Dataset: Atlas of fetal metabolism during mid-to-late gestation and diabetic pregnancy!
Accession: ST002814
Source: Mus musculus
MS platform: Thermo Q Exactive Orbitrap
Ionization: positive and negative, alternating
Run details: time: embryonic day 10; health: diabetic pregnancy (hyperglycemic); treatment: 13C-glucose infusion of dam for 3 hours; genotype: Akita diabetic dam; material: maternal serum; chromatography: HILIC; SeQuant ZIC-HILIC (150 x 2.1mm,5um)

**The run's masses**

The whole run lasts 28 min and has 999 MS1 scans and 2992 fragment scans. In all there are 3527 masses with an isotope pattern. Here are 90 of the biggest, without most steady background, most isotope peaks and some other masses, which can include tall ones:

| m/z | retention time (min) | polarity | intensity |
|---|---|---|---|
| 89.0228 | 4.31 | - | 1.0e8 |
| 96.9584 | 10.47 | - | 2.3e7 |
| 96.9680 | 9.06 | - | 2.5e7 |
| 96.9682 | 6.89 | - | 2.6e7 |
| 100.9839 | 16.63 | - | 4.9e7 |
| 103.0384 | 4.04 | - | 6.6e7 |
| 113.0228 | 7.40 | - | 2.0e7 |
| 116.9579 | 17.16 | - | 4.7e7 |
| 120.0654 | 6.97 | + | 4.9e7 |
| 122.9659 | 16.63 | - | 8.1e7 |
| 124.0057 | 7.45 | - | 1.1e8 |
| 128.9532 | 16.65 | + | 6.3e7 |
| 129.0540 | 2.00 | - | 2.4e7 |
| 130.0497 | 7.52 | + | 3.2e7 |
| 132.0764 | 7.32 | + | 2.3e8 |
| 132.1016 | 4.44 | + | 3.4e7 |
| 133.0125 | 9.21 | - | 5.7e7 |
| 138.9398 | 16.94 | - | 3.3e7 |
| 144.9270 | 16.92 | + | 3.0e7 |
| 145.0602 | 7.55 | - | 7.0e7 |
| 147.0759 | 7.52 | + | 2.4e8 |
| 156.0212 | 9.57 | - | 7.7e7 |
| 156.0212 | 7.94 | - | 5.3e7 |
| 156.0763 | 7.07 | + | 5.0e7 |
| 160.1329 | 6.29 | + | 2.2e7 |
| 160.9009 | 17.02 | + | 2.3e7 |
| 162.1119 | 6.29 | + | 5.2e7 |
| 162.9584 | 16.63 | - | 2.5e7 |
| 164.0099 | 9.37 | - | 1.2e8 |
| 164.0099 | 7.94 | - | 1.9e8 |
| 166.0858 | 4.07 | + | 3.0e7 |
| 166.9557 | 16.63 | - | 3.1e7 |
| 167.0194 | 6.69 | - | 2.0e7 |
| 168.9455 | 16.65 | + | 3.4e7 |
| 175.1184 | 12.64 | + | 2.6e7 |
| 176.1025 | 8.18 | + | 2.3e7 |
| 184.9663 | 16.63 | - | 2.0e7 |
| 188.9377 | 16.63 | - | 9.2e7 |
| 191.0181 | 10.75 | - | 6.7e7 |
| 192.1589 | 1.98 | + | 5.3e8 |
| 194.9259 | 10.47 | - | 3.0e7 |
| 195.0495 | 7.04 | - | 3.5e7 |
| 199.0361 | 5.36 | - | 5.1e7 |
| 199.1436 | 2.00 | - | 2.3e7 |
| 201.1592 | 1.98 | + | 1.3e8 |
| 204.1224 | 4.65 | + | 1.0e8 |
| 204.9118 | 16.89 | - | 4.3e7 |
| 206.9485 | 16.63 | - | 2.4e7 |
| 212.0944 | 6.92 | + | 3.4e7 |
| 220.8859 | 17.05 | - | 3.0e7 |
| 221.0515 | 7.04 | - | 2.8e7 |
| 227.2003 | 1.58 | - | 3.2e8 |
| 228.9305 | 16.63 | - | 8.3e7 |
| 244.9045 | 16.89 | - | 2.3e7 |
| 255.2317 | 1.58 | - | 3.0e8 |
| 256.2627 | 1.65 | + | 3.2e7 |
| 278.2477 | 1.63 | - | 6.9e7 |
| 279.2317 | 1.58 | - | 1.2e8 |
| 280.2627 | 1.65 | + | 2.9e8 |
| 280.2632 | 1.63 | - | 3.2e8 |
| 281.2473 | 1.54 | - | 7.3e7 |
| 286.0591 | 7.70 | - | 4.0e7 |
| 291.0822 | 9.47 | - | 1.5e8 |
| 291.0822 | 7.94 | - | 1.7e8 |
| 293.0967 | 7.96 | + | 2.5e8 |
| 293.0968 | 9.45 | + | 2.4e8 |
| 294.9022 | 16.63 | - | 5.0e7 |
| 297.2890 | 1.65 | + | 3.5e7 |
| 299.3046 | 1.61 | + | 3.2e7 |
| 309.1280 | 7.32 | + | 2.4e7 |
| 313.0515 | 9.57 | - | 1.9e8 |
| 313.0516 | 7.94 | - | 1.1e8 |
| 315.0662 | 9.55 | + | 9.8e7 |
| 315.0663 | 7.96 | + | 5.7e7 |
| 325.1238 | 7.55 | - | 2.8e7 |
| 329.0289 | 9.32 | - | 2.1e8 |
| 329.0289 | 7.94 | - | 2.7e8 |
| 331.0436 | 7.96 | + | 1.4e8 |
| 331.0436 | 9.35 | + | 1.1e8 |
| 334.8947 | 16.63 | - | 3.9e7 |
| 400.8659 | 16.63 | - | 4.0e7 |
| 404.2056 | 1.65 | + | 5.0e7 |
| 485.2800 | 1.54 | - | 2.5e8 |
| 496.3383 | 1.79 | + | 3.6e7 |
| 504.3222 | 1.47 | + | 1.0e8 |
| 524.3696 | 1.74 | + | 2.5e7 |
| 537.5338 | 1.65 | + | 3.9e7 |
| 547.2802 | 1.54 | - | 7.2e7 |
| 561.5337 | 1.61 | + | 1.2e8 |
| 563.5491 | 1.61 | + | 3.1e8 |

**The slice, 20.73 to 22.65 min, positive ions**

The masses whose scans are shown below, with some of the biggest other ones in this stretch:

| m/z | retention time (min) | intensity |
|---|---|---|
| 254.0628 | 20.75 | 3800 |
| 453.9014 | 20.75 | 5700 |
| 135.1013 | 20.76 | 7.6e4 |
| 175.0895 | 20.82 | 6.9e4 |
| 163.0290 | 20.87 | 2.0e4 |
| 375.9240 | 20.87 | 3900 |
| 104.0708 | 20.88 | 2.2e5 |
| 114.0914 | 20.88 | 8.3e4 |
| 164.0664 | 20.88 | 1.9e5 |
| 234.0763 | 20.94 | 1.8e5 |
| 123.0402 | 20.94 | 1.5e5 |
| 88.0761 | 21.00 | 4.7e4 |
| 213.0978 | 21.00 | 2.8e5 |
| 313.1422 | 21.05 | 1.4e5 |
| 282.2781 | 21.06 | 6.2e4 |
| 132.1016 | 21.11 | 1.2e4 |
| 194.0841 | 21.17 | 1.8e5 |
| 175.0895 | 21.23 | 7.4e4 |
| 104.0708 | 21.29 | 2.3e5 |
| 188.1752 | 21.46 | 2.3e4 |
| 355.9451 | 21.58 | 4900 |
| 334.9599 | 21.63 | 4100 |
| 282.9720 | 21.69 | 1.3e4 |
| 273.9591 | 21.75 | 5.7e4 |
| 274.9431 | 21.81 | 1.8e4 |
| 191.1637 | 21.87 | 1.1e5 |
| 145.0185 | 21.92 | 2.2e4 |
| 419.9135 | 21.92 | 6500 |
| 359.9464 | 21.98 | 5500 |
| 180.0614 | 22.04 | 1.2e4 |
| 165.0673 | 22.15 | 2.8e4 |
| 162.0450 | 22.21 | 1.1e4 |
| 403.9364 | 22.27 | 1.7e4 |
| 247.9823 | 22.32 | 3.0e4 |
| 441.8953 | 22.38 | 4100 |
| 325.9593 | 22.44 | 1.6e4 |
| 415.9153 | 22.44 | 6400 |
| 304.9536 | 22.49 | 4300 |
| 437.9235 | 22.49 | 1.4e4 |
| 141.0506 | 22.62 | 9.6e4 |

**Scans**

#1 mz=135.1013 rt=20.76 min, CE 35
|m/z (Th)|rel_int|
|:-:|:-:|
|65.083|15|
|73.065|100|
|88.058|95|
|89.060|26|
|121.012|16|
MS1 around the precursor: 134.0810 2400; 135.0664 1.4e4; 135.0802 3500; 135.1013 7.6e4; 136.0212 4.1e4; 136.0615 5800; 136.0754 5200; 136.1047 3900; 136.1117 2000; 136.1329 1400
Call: C6H15O3+; most likely C6H14O3 as [M+H]+. No structure assigned.

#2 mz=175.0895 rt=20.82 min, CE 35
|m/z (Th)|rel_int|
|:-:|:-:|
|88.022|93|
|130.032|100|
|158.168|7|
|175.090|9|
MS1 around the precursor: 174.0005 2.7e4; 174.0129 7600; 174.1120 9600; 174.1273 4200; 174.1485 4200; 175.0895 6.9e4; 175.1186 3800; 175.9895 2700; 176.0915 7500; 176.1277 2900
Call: Ion formula probably C7H15N2OS+. Estimated probability 0.64.
Chance of each structure for C7H14N2OS [M+H]+: N,N-dimethylmorpholine-4-carbothioamide, CN(C)C(=S)N1CCOCC1 (0.36) | 1,1,3-trimethyl-3-(2-oxopropyl)thiourea, CC(=O)CN(C)C(=S)N(C)C (0.04) | something else (0.60)
Peaks: 175.090: C7H15N2OS+ (precursor) | 130.032: C5H8NOS+ (C2H7N lost) | 88.022: C3H6NS+ (C4H9NO lost)

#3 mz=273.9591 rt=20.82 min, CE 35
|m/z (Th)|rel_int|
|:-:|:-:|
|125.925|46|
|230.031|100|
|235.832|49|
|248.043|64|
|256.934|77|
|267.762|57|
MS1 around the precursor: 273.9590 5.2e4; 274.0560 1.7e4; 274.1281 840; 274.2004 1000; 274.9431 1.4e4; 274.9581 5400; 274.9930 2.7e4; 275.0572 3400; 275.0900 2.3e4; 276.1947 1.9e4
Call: Likely inorganic or metal-containing ion. Estimated probability 0.80.

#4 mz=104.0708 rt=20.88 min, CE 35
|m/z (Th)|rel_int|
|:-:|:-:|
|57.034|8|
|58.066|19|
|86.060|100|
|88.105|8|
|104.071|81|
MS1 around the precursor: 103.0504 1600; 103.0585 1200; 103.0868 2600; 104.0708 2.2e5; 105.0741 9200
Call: Tentatively 3-aminoisobutanoic acid, CC(CN)C(=O)O (C4H9NO2, [M+H]+). Estimated probability 0.62.
Chance of each structure for C4H9NO2 [M+H]+: 3-aminoisobutanoic acid, CC(CN)C(=O)O (0.62) | something else (0.38)
Peaks: 104.071: C4H10NO2+ (precursor) | 86.060: C4H8NO+ (H2O lost) | 58.066: C3H8N+ (CH2O2 lost) | 57.034: C3H5O+ (CH5NO lost)

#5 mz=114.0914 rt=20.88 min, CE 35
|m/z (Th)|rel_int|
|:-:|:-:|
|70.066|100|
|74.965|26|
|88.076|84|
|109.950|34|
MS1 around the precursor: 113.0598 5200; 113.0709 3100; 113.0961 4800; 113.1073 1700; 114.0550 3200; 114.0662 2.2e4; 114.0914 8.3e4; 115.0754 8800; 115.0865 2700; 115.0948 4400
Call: C6H12NO+; most likely C6H11NO as [M+H]+. No structure assigned. Estimated probability 0.77.
Chance of each structure for C6H11NO [M+H]+: 2,4,5-trimethyl-2,5-dihydro-1,3-oxazole, CC1=NC(C)OC1C (0.14) | something else (0.86)
Peaks: 88.076: C4H10NO+ (C2H2 lost) | 70.066: C4H8N+ (C2H4O lost)

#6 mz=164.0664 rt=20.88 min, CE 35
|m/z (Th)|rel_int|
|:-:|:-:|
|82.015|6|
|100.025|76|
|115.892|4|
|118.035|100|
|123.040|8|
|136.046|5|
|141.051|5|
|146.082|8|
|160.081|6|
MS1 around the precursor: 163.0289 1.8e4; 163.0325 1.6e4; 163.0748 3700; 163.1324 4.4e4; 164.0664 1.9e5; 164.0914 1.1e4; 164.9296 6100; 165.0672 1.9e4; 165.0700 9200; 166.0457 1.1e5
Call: Probably not a sample metabolite as such: magnesium adduct ion, MgC6H10N3O+. Estimated probability 0.65.

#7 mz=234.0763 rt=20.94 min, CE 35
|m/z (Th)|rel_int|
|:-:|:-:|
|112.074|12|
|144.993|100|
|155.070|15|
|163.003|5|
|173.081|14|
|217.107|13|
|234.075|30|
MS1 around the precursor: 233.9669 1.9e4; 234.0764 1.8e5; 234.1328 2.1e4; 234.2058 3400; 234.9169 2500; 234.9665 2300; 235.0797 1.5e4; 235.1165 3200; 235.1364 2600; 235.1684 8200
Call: Tentatively C[N+](C)(CCO)CCCS(=O)(=O)[O-] (C7H17NO4S, [M+Na]+). Estimated probability 0.59. Class: Organic sulfonic acids and derivatives.
Chance of each structure for C7H17NO4S [M+Na]+: C[N+](C)(CCO)CCCS(=O)(=O)[O-] (0.59) | something else (0.41)
Peaks: 234.075: C7H17NNaO4S+ (precursor) | 163.003: C3H8NaO4S+ (C4H9N lost) | 144.993: C3H6NaO3S+ (C4H11NO lost) | 112.074: C4H11NNaO+ (C3H6O3S lost)

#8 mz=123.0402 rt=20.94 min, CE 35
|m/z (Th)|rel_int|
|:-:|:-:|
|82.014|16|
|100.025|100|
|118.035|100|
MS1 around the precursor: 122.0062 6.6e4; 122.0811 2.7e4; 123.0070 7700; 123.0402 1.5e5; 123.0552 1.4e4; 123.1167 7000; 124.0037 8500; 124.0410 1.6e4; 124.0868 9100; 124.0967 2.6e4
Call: Probably not a sample metabolite as such: magnesium adduct ion, MgC4H7N2O+. Estimated probability 0.89.

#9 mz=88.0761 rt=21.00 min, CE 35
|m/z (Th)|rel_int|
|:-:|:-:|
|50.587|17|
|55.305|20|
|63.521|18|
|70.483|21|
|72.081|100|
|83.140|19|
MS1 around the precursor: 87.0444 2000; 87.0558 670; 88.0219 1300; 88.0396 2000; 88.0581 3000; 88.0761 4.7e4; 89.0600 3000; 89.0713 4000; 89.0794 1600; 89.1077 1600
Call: Composition C4H10NO+; not identified further. This scan alone may not settle the call.

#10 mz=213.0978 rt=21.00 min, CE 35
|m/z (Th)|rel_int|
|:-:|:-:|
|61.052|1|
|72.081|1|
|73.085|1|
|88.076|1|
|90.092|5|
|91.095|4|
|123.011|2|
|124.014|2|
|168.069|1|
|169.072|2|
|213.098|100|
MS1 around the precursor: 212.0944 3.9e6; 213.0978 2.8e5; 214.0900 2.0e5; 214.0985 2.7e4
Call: Composition C7H18NO4S+; not identified further. Estimated probability 0.98. Class: Organic sulfonic acids and derivatives. The selected precursor is its M+1 isotope peak.

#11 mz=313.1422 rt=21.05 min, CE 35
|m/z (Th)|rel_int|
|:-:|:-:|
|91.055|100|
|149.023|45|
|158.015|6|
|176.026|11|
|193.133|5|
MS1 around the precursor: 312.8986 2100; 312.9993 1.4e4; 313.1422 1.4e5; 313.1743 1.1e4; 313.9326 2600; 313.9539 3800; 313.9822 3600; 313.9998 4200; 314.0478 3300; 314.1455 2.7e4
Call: Likely Benzyl butyl phthalate, CCCCOC(=O)c1ccccc1C(=O)OCc1ccccc1 or a close isomer (C19H20O4, [M+H]+). Estimated probability 0.85. Class: Benzene and substituted derivatives.
Peaks: 149.023: C8H5O3+ (C11H16O lost) | 91.055: C7H7+

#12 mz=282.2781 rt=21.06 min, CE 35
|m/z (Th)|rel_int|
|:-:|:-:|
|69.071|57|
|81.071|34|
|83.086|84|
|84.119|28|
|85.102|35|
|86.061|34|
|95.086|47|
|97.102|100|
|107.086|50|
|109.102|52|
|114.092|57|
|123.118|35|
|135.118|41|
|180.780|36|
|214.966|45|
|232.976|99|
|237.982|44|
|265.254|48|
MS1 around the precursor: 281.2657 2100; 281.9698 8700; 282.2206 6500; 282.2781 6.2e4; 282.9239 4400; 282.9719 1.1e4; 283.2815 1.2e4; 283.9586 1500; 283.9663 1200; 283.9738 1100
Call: C18H36NO+; most likely C18H35NO as [M+H]+. No structure assigned. Estimated probability 0.75.
Peaks: 265.254: C18H33O+ (NH3 lost) | 135.118: C10H15+ | 123.118: C9H15+ (C9H21NO lost) | 114.092: C6H12NO+ (C12H24 lost) | 109.102: C8H13+ (C10H23NO lost) | 107.086: C8H11+ | 97.102: C7H13+ (C11H23NO lost) | 95.086: C7H11+ (C11H25NO lost) | 86.061: C4H8NO+ (C14H28 lost) | 83.086: C6H11+ (C12H25NO lost) | 81.071: C6H9+ | 69.071: C5H9+

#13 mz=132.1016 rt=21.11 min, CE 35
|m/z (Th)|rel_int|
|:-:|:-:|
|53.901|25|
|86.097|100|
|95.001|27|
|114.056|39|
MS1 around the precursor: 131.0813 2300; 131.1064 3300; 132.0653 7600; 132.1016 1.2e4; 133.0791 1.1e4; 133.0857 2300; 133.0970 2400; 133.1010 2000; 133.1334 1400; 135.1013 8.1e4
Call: C6H14NO2+; most likely C6H13NO2 as [M+H]+. No structure assigned. Estimated probability 0.77. Class: Carboxylic acids and derivatives.
Chance of each structure for C6H13NO2 [M+H]+: Isoleucine, CCC(C)C(N)C(=O)O (0.27) | Leucine, CC(C)CC(N)C(=O)O (0.05) | something else (0.68)
Peaks: 86.097: C5H12N+ (CH2O2 lost)

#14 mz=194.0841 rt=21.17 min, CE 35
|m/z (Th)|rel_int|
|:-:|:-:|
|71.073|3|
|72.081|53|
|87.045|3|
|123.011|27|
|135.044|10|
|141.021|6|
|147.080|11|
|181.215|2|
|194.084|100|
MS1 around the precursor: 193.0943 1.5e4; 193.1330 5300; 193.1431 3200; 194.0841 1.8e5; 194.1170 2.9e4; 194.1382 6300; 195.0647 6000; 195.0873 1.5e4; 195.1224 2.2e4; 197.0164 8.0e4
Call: Ion formula probably C7H16NO3S+. Estimated probability 0.77.
Peaks: 194.084: C7H16NO3S+ (precursor) | 123.011: C3H7O3S+ (C4H9N lost) | 87.045: C4H7O2+ (C3H9NOS lost) | 72.081: C4H10N+ (C3H6O3S lost)

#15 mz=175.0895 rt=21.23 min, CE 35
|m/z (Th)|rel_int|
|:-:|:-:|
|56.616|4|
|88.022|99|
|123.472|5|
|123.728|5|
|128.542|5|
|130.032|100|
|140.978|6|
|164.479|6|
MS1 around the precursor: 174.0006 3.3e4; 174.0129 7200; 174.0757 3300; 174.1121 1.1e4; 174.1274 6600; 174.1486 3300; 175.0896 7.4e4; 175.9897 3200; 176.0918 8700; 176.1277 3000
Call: C7H15N2OS+; most likely C7H14N2OS as [M+H]+. No structure assigned. Estimated probability 0.72.
Chance of each structure for C7H14N2OS [M+H]+: N,N-dimethylmorpholine-4-carbothioamide, CN(C)C(=S)N1CCOCC1 (0.36) | something else (0.64)
Peaks: 130.032: C5H8NOS+ (C2H7N lost) | 88.022: C3H6NS+ (C4H9NO lost)

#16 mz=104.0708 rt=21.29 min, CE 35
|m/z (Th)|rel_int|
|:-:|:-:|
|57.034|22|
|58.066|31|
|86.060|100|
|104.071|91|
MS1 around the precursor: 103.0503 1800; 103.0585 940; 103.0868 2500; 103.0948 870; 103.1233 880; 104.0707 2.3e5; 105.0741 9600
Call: Tentatively 3-aminoisobutanoic acid, CC(CN)C(=O)O (C4H9NO2, [M+H]+). Estimated probability 0.62.
Chance of each structure for C4H9NO2 [M+H]+: 3-aminoisobutanoic acid, CC(CN)C(=O)O (0.62) | something else (0.38)
Peaks: 104.071: C4H10NO2+ (precursor) | 86.060: C4H8NO+ (H2O lost) | 58.066: C3H8N+ (CH2O2 lost) | 57.034: C3H5O+ (CH5NO lost)

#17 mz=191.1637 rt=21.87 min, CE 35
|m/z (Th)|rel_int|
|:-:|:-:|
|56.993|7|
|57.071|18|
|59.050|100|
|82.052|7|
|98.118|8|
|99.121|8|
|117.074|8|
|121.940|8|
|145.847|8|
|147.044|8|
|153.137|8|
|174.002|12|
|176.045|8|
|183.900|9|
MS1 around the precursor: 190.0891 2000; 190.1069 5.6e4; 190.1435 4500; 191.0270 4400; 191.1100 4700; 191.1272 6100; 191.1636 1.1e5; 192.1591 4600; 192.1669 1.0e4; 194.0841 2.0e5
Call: C10H23O3+; most likely C10H22O3 as [M+H]+. No structure assigned. This scan alone may not settle the call. Estimated probability 0.86.
Peaks: 59.050: C3H7O+ (C7H16O2 lost) | 57.071: C4H9+ (C6H14O3 lost)

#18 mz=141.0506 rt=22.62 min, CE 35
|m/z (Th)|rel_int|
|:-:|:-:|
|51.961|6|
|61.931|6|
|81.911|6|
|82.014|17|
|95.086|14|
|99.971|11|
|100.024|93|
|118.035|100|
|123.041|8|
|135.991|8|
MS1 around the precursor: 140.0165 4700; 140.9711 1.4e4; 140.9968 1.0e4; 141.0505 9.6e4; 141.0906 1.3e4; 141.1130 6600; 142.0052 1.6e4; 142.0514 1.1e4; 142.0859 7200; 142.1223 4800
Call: Probably not a sample metabolite as such: magnesium adduct ion, MgC4H9N2O2+. Estimated probability 0.76.

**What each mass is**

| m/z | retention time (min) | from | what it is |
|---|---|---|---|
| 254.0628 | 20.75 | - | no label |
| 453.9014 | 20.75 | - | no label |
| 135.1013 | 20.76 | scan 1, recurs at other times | probably C6H14O3 [M+H]+ (perhaps background, or a peak's tail) |
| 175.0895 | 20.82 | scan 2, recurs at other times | tentatively C7H15N2OS+ (perhaps background, or a peak's tail) |
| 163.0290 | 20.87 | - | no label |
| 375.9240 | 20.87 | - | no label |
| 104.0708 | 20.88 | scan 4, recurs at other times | tentatively 3-aminoisobutanoic acid, C4H9NO2 [M+H]+ (perhaps background, or a peak's tail) |
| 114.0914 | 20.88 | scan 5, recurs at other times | probably C6H11NO [M+H]+ (perhaps background, or a peak's tail) |
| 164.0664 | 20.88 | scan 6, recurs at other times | probably a magnesium adduct ion (perhaps background, or a peak's tail) |
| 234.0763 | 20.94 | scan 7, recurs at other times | tentatively C[N+](C)(CCO)CCCS(=O)(=O)[O-], C7H17NO4S [M+Na]+, usually a lab contaminant (perhaps background, or a peak's tail) |
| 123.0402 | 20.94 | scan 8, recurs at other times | probably a magnesium adduct ion (perhaps background, or a peak's tail) |
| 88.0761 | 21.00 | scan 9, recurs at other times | probably C4H10NO+ (perhaps background, or a peak's tail) |
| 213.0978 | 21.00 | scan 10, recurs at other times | perhaps an isotope peak of C7H18NO4S+ (perhaps background, or a peak's tail) |
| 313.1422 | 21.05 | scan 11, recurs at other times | likely Benzyl butyl phthalate or an isomer, C19H20O4 [M+H]+, usually a lab contaminant (perhaps background, or a peak's tail) |
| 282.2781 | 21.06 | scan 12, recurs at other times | probably C18H35NO [M+H]+ (perhaps background, or a peak's tail) |
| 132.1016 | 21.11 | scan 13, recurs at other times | probably C6H13NO2 [M+H]+ (perhaps background, or a peak's tail) |
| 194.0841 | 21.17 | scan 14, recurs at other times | tentatively C7H16NO3S+ (perhaps background, or a peak's tail) |
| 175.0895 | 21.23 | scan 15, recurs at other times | probably C7H14N2OS [M+H]+ (perhaps background, or a peak's tail) |
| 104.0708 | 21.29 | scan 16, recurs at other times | tentatively 3-aminoisobutanoic acid, C4H9NO2 [M+H]+ (perhaps background, or a peak's tail) |
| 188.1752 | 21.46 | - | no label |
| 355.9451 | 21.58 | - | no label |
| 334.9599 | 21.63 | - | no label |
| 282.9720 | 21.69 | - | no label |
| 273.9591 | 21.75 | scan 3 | probably an inorganic or metal-containing ion |
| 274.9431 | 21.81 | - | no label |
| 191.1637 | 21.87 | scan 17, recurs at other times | probably C10H22O3 [M+H]+ (perhaps background, or a peak's tail) |
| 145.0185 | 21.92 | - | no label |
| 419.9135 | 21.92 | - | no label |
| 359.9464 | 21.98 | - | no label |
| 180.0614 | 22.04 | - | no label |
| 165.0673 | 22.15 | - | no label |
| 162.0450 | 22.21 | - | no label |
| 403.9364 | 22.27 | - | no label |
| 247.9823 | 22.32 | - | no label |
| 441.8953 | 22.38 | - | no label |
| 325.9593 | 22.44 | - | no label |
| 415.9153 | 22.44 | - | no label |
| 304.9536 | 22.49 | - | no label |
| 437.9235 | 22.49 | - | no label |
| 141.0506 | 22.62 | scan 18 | probably a magnesium adduct ion |